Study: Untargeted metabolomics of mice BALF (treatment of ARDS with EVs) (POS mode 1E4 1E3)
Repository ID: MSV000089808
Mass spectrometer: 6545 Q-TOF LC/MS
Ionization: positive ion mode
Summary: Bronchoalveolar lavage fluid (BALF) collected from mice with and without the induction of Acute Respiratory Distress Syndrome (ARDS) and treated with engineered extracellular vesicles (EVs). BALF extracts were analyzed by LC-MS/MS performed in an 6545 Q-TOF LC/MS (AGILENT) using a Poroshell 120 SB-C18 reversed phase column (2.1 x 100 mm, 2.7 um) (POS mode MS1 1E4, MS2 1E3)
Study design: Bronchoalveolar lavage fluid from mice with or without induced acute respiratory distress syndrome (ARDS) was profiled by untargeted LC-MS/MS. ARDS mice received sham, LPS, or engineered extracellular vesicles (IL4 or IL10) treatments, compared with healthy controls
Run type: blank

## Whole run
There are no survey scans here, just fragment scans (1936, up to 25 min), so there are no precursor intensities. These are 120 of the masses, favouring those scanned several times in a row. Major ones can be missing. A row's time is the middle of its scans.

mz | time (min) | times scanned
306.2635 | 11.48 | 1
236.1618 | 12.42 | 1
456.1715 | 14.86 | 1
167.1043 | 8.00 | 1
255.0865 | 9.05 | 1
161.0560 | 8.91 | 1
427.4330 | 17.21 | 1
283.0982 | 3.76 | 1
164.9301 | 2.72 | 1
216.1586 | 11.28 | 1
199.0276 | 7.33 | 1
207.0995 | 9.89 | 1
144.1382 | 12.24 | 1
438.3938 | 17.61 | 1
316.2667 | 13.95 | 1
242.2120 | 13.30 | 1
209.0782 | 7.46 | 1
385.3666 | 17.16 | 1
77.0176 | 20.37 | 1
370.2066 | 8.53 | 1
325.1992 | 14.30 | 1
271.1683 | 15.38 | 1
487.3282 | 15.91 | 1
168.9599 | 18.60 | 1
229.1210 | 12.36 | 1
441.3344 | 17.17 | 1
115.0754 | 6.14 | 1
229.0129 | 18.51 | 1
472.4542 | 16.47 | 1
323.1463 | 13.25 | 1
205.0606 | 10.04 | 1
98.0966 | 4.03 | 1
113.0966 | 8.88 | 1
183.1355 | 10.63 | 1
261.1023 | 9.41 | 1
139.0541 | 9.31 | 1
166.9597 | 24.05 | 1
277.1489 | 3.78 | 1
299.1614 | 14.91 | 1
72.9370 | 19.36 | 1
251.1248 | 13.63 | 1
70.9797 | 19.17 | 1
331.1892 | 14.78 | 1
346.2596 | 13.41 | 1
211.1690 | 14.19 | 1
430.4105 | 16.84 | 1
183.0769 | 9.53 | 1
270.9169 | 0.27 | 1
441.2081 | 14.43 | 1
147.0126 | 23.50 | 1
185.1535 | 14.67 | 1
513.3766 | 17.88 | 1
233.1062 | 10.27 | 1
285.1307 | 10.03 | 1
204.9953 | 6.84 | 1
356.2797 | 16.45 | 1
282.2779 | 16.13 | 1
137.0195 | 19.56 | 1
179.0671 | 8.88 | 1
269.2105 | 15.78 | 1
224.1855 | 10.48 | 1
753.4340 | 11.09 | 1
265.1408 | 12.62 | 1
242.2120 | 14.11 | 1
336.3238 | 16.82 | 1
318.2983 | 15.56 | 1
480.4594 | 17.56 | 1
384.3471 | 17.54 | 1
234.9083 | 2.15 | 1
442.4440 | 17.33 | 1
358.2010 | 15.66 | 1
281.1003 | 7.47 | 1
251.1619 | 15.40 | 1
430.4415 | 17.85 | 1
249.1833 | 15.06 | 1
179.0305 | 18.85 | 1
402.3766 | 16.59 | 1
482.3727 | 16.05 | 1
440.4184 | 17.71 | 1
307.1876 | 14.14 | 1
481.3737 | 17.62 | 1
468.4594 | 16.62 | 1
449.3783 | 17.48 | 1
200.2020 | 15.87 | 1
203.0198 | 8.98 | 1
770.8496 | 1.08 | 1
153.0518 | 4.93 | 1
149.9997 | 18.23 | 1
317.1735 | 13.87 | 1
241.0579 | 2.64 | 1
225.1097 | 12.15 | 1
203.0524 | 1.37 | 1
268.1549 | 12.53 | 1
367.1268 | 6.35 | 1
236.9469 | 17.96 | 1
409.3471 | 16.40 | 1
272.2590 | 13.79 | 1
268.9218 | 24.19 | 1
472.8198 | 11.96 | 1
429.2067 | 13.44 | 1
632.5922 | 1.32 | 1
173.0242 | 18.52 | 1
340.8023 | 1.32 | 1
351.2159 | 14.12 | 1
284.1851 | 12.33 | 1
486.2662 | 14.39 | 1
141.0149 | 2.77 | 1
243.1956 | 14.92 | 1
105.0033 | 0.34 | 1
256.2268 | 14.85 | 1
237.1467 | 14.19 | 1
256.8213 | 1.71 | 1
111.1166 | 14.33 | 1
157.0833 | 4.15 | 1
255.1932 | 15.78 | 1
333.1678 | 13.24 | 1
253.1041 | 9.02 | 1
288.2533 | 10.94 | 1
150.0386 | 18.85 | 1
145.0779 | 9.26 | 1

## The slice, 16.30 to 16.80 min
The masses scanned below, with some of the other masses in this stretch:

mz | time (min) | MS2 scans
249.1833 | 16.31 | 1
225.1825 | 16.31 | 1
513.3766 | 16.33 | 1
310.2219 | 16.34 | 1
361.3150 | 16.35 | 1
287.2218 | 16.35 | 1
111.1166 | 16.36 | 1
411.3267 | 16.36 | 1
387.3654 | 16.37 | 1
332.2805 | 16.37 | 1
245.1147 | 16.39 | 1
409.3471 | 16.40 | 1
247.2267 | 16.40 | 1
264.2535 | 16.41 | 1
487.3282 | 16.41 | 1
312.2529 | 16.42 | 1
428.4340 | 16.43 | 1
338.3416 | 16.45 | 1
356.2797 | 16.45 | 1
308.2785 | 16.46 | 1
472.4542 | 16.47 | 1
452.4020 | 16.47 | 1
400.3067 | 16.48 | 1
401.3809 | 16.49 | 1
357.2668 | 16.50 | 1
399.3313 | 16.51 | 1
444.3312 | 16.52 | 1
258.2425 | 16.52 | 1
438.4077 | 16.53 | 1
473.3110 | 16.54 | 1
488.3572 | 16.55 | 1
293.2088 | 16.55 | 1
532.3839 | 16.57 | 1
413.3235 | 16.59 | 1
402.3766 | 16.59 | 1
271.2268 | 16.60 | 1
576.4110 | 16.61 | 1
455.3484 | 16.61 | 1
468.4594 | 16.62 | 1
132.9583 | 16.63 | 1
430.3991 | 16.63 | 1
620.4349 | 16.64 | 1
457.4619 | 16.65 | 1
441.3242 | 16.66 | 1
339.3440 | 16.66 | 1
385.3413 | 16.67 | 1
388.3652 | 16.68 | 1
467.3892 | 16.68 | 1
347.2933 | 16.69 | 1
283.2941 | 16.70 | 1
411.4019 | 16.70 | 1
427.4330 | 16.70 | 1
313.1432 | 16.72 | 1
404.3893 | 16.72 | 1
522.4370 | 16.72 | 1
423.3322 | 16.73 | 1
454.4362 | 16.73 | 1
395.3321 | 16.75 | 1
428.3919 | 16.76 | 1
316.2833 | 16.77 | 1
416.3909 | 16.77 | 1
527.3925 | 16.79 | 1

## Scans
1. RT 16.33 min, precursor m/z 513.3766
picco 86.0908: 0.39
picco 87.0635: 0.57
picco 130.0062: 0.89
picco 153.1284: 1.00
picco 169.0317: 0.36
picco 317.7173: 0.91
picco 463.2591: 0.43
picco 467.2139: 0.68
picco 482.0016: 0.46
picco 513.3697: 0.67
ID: Formula: undetermined. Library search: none.

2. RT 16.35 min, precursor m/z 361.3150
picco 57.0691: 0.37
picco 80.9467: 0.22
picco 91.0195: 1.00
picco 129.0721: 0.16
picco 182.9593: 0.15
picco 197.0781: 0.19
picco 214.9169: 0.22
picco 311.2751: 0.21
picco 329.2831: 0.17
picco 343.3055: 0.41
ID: Precursor loses H2O to 343.3055. Formula: undetermined. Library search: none.

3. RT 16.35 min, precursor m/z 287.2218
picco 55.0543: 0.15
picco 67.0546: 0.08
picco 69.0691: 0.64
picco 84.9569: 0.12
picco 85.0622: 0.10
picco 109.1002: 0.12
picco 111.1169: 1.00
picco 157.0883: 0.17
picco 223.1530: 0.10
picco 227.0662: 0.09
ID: [M+H]+ of C16H30O4, probably 2,2,4-Trimethyl-1,3-pentadienol diisobutyrate, CC(C)C(=O)OCC(C)(C)C(OC(=O)C(C)C)C(C)C. Estimated probability 0.86. Class: Carboxylic acids and derivatives.
Candidates for C16H30O4 [M+H]+, with the chance of each:
  86% 2,2,4-Trimethyl-1,3-pentadienol diisobutyrate, CC(C)C(=O)OCC(C)(C)C(OC(=O)C(C)C)C(C)C
  14% other
Peaks:
  m/z 55.0543 C4H7+
  m/z 67.0546 C5H7+
  m/z 69.0691 C5H9+
  m/z 109.1002 C8H13+ (C8H18O4 lost)
  m/z 111.1169 C8H15+ (C8H16O4 lost)

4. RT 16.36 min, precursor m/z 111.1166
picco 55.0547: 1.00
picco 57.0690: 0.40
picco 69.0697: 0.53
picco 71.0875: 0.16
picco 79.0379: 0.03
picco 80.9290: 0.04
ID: Composition C8H15+; not identified further. May be an in-source fragment. Estimated probability 1.00.
Peaks:
  m/z 55.0547 C4H7+ (C4H8 lost)
  m/z 57.0690 C4H9+ (C4H6 lost)
  m/z 69.0697 C5H9+ (C3H6 lost)

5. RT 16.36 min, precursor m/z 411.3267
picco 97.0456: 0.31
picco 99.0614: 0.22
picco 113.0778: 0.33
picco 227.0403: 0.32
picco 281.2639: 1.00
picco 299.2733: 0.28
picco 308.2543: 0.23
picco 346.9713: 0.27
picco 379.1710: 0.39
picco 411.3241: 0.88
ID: Formula: undetermined. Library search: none.

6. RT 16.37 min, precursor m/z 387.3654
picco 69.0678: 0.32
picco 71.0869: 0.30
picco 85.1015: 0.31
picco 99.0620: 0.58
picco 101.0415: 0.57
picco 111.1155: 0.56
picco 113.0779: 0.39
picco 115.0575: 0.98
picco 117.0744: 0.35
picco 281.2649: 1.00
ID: Formula: undetermined. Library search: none.

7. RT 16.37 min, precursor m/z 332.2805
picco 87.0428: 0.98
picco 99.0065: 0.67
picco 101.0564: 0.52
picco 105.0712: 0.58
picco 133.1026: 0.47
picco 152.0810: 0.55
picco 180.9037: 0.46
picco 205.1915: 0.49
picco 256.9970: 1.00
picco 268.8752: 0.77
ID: Formula: undetermined. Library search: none.

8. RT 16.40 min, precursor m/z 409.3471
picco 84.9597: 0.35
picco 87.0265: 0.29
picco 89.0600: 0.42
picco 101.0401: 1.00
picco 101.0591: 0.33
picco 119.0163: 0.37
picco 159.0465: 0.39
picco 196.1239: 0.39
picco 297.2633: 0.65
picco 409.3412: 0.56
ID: Formula: undetermined. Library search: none.

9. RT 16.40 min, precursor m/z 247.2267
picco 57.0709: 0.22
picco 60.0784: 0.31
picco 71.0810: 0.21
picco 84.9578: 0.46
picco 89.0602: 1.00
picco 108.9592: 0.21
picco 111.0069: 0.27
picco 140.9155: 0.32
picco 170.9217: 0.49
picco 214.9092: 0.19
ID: Best ion formula, uncertain: C14H31O3+. Much of the strong signal is not assigned to this ion.

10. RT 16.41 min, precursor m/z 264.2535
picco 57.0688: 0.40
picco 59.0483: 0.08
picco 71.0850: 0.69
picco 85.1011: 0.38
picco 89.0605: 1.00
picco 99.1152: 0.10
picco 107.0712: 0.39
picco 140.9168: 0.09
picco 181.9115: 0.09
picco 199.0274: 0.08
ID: Ion C14H34NO3+, likely [M+NH4]+ of C14H30O3; structure open. Estimated probability 0.92. Class: Organooxygen compounds.
Candidates for C14H30O3 [M+NH4]+, with the chance of each:
  13% 2-(2-decoxyethoxy)ethanol, CCCCCCCCCCOCCOCCO
  10% 2-[2-(7-methylnonoxy)ethoxy]ethanol, CCC(C)CCCCCCOCCOCCO
  5% 2-[2-(8-methylnonoxy)ethoxy]ethanol, CC(C)CCCCCCCOCCOCCO
  3% 2-[2-(3-methylnonoxy)ethoxy]ethanol, CCCCCCC(C)CCOCCOCCO
  3% CC(C)CCCC(C)CCOCCOCCO (in silico)
  66% other
Peaks:
  m/z 57.0688 C4H9+
  m/z 59.0483 C3H7O+
  m/z 71.0850 C5H11+
  m/z 85.1011 C6H13+
  m/z 107.0712 C4H11O3+ (C10H23N lost)

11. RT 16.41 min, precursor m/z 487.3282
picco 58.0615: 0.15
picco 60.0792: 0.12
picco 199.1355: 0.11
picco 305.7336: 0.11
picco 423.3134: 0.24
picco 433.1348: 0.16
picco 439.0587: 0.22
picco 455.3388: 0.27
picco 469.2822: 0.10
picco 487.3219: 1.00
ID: Precursor loses CH2O2 + H2O to 423.3134. Formula: undetermined. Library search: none.

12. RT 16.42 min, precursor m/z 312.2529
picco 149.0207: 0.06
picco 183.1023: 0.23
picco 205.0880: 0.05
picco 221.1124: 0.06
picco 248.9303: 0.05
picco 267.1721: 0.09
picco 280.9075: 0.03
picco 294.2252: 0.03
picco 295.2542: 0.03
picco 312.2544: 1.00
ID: Composition C18H34NO3+; not identified further. This scan alone may not settle the call.

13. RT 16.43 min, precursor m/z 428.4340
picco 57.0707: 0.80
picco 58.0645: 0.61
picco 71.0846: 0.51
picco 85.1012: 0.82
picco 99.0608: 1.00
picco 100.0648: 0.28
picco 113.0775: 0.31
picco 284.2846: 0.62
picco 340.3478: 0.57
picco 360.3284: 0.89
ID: Formula: undetermined. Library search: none.

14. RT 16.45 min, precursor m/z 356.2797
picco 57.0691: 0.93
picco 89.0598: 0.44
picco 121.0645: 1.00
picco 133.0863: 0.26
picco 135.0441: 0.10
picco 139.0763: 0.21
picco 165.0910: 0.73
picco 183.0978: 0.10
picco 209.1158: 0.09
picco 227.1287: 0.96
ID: [M+NH4]+ of C20H34O4, probably CC(C)(C)CC(C)(C)c1ccc(OCCOCCOCCO)cc1. Estimated probability 0.71. Class: Benzene and substituted derivatives.
Candidates for C20H34O4 [M+NH4]+, with the chance of each:
  71% CC(C)(C)CC(C)(C)c1ccc(OCCOCCOCCO)cc1
  29% other
Peaks:
  m/z 57.0691 C4H9+
  m/z 121.0645 C8H9O+
  m/z 135.0441 C8H7O2+
  m/z 139.0763 C8H11O2+
  m/z 165.0910 C10H13O2+
  m/z 227.1287 C12H19O4+ (C8H19N lost)

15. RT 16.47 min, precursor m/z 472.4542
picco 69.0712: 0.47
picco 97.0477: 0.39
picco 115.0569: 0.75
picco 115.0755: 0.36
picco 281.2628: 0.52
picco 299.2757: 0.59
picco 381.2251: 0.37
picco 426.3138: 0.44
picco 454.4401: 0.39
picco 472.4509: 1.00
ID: Precursor loses H2O to 454.4401. Formula: undetermined. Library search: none.

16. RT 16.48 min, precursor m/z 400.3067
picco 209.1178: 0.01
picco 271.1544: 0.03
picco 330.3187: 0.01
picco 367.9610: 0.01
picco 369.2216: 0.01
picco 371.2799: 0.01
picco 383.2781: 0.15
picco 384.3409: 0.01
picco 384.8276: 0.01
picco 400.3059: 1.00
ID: [M+NH4]+ of C22H38O5, probably Triton X-45(n=4), CC(C)(C)CC(C)(C)c1ccc(OCCOCCOCCOCCO)cc1. Estimated probability 0.75. Class: Benzene and substituted derivatives. This scan alone may not settle the call.
Candidates for C22H38O5 [M+NH4]+, with the chance of each:
  75% Triton X-45(n=4), CC(C)(C)CC(C)(C)c1ccc(OCCOCCOCCOCCO)cc1
  25% other
Peaks:
  m/z 271.1544 C14H23O5+ (C8H19N lost)
  m/z 383.2781 C22H39O5+ (NH3 lost)
  m/z 400.3059 C22H42NO5+ precursor

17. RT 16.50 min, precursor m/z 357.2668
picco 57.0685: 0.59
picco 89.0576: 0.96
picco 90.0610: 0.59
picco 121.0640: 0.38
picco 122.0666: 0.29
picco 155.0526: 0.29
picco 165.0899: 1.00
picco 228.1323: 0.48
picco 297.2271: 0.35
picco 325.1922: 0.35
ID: Formula: undetermined. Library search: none.

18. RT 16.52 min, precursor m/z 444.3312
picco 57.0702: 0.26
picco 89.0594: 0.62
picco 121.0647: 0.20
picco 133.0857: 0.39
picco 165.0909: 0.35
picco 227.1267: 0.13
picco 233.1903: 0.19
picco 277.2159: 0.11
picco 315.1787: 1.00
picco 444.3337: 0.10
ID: [M+NH4]+ of C24H42O6, probably CC(C)(C)CC(C)(C)c1ccc(OCCOCCOCCOCCOCCO)cc1. Estimated probability 0.75. Class: Benzene and substituted derivatives.
Candidates for C24H42O6 [M+NH4]+, with the chance of each:
  75% CC(C)(C)CC(C)(C)c1ccc(OCCOCCOCCOCCOCCO)cc1
  25% other
Peaks:
  m/z 57.0702 C4H9+
  m/z 121.0647 C8H9O+
  m/z 165.0909 C10H13O2+
  m/z 227.1267 C12H19O4+
  m/z 233.1903 C16H25O+
  m/z 315.1787 C16H27O6+ (C8H19N lost)
  m/z 444.3337 C24H46NO6+ precursor

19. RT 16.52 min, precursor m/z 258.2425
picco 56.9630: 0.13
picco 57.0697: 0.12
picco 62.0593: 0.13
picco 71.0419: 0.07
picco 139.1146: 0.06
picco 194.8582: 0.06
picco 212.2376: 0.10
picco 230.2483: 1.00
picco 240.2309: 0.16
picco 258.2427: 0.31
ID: Ion C15H32NO2+, likely [M+H]+ of C15H31NO2; structure open. Estimated probability 0.88.
Candidates for C15H31NO2 [M+H]+, with the chance of each:
  20% CCCCCCCCCCCCN(C=O)CCO (in silico)
  80% other
Peaks:
  m/z 57.0697 C4H9+
  m/z 62.0593 C2H8NO+ (C13H24O lost)
  m/z 212.2376 C14H30N+ (CH2O2 lost)
  m/z 230.2483 C14H32NO+ (CO lost)
  m/z 240.2309 C15H30NO+ (H2O lost)
  m/z 258.2427 C15H32NO2+ precursor

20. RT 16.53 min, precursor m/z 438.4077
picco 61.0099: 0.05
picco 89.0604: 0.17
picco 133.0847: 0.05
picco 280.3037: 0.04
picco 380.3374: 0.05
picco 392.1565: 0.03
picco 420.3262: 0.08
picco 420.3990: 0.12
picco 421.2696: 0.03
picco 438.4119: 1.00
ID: Precursor loses H2O to 420.3990. Formula: undetermined. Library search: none.

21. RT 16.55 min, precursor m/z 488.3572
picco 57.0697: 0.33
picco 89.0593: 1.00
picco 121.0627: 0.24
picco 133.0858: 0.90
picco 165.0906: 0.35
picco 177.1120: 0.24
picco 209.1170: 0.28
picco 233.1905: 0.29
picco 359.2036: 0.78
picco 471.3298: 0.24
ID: [M+NH4]+ of C26H46O7, probably CC(C)(C)CC(C)(C)c1ccc(OCCOCCOCCOCCOCCOCCO)cc1. Estimated probability 0.76. Class: Benzene and substituted derivatives.
Candidates for C26H46O7 [M+NH4]+, with the chance of each:
  76% CC(C)(C)CC(C)(C)c1ccc(OCCOCCOCCOCCOCCOCCO)cc1
  24% other
Peaks:
  m/z 57.0697 C4H9+
  m/z 165.0906 C10H13O2+
  m/z 209.1170 C12H17O3+
  m/z 233.1905 C16H25O+
  m/z 359.2036 C18H31O7+ (C8H19N lost)
  m/z 471.3298 C26H47O7+ (NH3 lost)

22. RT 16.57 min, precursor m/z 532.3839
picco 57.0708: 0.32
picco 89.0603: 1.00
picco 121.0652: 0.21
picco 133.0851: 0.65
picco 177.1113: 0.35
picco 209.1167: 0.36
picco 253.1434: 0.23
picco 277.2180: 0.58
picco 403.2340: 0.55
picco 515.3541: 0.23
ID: [M+NH4]+ of C28H50O8, probably CC(C)(C)CC(C)(C)c1ccc(OCCOCCOCCOCCOCCOCCOCCO)cc1. Estimated probability 0.77. Class: Benzene and substituted derivatives.
Candidates for C28H50O8 [M+NH4]+, with the chance of each:
  77% CC(C)(C)CC(C)(C)c1ccc(OCCOCCOCCOCCOCCOCCOCCO)cc1
  23% other
Peaks:
  m/z 57.0708 C4H9+
  m/z 121.0652 C8H9O+
  m/z 209.1167 C12H17O3+
  m/z 253.1434 C14H21O4+
  m/z 277.2180 C18H29O2+
  m/z 403.2340 C20H35O8+ (C8H19N lost)
  m/z 515.3541 C28H51O8+ (NH3 lost)

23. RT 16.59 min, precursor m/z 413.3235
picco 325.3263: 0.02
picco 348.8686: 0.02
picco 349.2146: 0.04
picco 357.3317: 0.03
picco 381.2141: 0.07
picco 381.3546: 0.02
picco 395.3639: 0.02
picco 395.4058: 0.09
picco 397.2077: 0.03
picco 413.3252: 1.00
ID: Composition C22H46NaO5+; not identified further. Another ion of the same compound would help confirm this.

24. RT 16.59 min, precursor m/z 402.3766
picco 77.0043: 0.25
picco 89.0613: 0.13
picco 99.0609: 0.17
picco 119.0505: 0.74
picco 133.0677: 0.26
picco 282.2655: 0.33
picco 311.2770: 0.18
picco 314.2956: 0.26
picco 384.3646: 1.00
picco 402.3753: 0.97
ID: Precursor loses H2O to 384.3646. Formula: undetermined. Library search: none.

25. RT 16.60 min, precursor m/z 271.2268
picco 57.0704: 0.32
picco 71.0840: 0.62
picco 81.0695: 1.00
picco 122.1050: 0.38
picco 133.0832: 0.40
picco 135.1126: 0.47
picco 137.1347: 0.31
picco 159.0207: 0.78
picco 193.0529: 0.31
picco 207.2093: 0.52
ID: Best ion formula, uncertain: C16H31O3+.

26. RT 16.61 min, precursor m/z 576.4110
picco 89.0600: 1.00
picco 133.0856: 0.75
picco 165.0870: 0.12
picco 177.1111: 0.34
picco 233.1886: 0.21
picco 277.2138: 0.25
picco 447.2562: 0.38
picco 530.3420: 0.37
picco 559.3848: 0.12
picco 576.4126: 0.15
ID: Best ion formula, uncertain: C30H58NO9+. Estimated probability 0.57.
Peaks:
  m/z 89.0600 C4H9O2+
  m/z 133.0856 C6H13O3+
  m/z 177.1111 C8H17O4+
  m/z 233.1886 C16H25O+
  m/z 277.2138 C18H29O2+
  m/z 447.2562 C22H39O9+ (C8H19N lost)
  m/z 559.3848 C30H55O9+ (NH3 lost)
  m/z 576.4126 C30H58NO9+ precursor

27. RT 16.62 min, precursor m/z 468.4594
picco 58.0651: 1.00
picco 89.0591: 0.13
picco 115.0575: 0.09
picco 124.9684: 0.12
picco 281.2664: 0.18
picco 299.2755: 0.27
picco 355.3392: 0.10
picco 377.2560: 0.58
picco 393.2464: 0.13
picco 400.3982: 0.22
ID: Precursor loses C5H8 to 400.3982. Formula: undetermined. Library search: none.

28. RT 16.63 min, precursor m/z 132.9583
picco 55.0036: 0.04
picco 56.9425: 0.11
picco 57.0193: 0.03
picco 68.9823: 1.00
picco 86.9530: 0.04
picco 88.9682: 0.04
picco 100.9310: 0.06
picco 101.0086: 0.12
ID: Reads as inorganic or metal-containing ion. Estimated probability 0.80.

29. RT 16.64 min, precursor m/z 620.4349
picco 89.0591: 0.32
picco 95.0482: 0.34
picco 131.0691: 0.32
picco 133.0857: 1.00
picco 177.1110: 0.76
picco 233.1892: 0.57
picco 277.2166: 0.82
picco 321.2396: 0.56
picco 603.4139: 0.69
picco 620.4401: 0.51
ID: Best ion formula, uncertain: C32H62NO10+. Estimated probability 0.75. Class: Phenol ethers.
Peaks:
  m/z 89.0591 C4H9O2+
  m/z 95.0482 C6H7O+
  m/z 131.0691 C6H11O3+
  m/z 133.0857 C6H13O3+
  m/z 177.1110 C8H17O4+
  m/z 233.1892 C16H25O+
  m/z 277.2166 C18H29O2+
  m/z 321.2396 C20H33O3+
  m/z 603.4139 C32H59O10+ (NH3 lost)
  m/z 620.4401 C32H62NO10+ precursor

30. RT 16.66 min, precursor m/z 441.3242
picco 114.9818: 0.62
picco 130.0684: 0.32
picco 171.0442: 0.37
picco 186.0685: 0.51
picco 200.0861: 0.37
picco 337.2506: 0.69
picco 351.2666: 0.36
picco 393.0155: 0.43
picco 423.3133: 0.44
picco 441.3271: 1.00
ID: Precursor loses H2O to 423.3133. Formula: undetermined. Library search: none.

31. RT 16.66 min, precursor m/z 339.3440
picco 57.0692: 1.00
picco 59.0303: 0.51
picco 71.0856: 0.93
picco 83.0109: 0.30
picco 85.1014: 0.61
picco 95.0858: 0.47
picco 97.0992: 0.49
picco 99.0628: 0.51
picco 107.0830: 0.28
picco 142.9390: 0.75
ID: Formula: undetermined. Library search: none.

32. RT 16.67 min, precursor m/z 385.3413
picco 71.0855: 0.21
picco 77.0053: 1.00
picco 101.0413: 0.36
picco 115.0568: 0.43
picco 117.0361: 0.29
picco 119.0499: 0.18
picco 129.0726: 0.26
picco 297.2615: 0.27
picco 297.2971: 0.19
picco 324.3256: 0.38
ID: Formula: undetermined. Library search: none.

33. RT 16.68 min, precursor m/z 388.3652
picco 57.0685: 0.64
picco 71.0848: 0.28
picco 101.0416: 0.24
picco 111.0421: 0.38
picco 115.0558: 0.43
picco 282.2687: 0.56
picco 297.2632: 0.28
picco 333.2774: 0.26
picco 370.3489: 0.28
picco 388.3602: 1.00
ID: Formula: undetermined. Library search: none.

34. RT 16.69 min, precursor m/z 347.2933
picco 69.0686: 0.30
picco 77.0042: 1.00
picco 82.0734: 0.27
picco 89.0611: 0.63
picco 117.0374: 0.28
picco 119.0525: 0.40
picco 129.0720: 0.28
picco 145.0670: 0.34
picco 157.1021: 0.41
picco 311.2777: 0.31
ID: Best ion formula, uncertain: C21H40NaO2+. Another ion of the same compound would help confirm this. Much of the strong signal is not assigned to this ion.

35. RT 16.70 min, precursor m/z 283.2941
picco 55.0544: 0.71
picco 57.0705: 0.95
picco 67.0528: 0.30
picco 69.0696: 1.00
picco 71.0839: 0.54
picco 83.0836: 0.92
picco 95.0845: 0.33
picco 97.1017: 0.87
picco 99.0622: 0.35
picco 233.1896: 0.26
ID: Formula: undetermined. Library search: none.

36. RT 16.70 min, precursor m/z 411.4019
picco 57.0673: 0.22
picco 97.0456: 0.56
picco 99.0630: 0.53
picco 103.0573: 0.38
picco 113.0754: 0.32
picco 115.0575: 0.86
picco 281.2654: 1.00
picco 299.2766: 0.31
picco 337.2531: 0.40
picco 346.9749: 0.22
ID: Formula: undetermined. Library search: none.

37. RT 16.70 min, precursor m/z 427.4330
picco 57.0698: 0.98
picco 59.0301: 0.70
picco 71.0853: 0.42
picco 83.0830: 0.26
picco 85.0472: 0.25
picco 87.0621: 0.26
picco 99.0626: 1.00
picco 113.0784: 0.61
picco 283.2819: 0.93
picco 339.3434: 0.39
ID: Formula: undetermined. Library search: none.

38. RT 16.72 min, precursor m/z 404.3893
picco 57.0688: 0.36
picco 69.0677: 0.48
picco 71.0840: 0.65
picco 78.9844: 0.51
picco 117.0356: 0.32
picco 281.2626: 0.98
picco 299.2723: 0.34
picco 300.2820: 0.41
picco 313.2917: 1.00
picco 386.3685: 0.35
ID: Formula: undetermined. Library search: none.

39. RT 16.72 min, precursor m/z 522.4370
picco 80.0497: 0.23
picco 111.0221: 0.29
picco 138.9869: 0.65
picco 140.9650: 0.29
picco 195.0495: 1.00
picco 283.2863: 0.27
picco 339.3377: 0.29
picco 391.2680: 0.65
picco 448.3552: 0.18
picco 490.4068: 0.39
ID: Best ion formula, uncertain: C28H60NO7+. Another ion of the same compound would help confirm this. Estimated probability 0.52.
Peaks:
  m/z 80.0497 C5H6N+
  m/z 195.0495 C6H11O7+
  m/z 490.4068 C27H56NO6+ (CH4O lost)

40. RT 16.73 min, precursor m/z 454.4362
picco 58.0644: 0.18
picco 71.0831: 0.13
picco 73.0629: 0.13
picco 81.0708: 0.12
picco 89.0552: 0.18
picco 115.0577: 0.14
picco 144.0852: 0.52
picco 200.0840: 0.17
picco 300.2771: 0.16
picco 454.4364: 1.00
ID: Formula: undetermined. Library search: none.

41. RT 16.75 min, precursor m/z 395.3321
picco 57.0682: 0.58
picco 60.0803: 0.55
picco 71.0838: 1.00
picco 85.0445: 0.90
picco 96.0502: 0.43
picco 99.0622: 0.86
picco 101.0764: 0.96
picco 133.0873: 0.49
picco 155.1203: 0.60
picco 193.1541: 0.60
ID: Formula: undetermined. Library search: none.

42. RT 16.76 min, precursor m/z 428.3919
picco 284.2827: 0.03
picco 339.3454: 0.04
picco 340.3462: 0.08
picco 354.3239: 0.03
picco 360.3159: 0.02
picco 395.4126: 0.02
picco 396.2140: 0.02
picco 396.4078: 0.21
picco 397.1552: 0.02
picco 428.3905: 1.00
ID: Best ion formula, uncertain: C27H51NNaO+. Another ion of the same compound would help confirm this.

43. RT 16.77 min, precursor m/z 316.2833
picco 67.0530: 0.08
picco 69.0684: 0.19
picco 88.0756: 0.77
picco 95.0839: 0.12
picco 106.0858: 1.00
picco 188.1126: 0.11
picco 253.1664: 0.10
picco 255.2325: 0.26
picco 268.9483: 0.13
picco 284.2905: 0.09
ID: Best ion formula, uncertain: C18H38NO3+. Estimated probability 0.62. Class: Fatty Acyls.
Candidates for C18H37NO3 [M+H]+, with the chance of each:
  38% N,N-bis(2-hydroxyethyl)tetradecanamide, CCCCCCCCCCCCCC(=O)N(CCO)CCO
  62% other
Peaks:
  m/z 67.0530 C5H7+
  m/z 69.0684 C5H9+
  m/z 88.0756 C4H10NO+
  m/z 95.0839 C7H11+
  m/z 106.0858 C4H12NO2+
  m/z 255.2325 C16H31O2+ (C2H7NO lost)

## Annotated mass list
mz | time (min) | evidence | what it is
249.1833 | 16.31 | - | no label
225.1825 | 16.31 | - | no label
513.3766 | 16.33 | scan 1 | no label
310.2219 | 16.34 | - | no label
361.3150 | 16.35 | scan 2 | no label
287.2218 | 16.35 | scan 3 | likely 2,2,4-Trimethyl-1,3-pentadienol diisobutyrate, C16H30O4 [M+H]+, usually a lab contaminant
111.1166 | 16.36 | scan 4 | C8H15+
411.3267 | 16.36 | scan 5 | no label
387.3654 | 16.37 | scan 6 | no label
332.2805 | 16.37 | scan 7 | no label
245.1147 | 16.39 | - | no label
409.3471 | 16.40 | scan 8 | no label
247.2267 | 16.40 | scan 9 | tentatively C14H31O3+ (the spectrum may be mixed)
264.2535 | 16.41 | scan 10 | probably C14H30O3 [M+NH4]+
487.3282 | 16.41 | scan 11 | no label
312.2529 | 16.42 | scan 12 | probably C18H34NO3+, in a PEG-type series, so probably a contaminant
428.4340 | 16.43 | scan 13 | no label
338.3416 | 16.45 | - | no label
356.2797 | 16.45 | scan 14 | likely CC(C)(C)CC(C)(C)c1ccc(OCCOCCOCCO)cc1, C20H34O4 [M+NH4]+, usually a lab contaminant
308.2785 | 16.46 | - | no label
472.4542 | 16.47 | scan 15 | no label
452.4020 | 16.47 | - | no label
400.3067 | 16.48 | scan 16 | likely Triton X-45(n=4), C22H38O5 [M+NH4]+, usually a lab contaminant
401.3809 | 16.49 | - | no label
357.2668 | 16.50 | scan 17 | no label
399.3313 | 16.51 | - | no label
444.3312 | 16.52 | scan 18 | likely CC(C)(C)CC(C)(C)c1ccc(OCCOCCOCCOCCOCCO)cc1, C24H42O6 [M+NH4]+, usually a lab contaminant
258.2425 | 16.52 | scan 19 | probably C15H31NO2 [M+H]+
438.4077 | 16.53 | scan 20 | no label
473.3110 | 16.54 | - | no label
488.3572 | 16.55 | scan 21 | likely CC(C)(C)CC(C)(C)c1ccc(OCCOCCOCCOCCOCCOCCO)cc1, C26H46O7 [M+NH4]+, usually a lab contaminant
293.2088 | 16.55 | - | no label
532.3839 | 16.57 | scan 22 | likely CC(C)(C)CC(C)(C)c1ccc(OCCOCCOCCOCCOCCOCCOCCO)cc1, C28H50O8 [M+NH4]+, usually a lab contaminant
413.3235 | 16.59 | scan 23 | probably C22H46NaO5+
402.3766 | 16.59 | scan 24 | no label
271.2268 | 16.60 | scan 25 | tentatively C16H31O3+
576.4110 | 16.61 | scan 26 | tentatively C30H58NO9+, in a PEG-type series, so probably a contaminant
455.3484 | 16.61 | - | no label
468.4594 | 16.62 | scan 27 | no label
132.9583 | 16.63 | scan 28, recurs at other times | probably an inorganic or metal-containing ion (perhaps background, or a peak's tail)
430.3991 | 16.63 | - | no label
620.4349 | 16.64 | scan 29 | tentatively C32H62NO10+, in a PEG-type series, so probably a contaminant
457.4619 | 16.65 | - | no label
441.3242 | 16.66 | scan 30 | no label
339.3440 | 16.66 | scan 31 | no label
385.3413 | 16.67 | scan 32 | no label
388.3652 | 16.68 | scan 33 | no label
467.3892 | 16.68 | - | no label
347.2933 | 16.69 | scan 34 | tentatively C21H40NaO2+ (the spectrum may be mixed)
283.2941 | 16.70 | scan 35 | no label
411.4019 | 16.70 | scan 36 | no label
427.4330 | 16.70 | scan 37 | no label
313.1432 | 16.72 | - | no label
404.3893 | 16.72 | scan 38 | no label
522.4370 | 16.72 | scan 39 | tentatively C28H60NO7+
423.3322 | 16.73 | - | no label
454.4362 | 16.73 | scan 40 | no label
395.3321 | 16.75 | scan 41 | no label
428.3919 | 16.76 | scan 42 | tentatively C27H51NNaO+
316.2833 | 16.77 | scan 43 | tentatively C18H38NO3+
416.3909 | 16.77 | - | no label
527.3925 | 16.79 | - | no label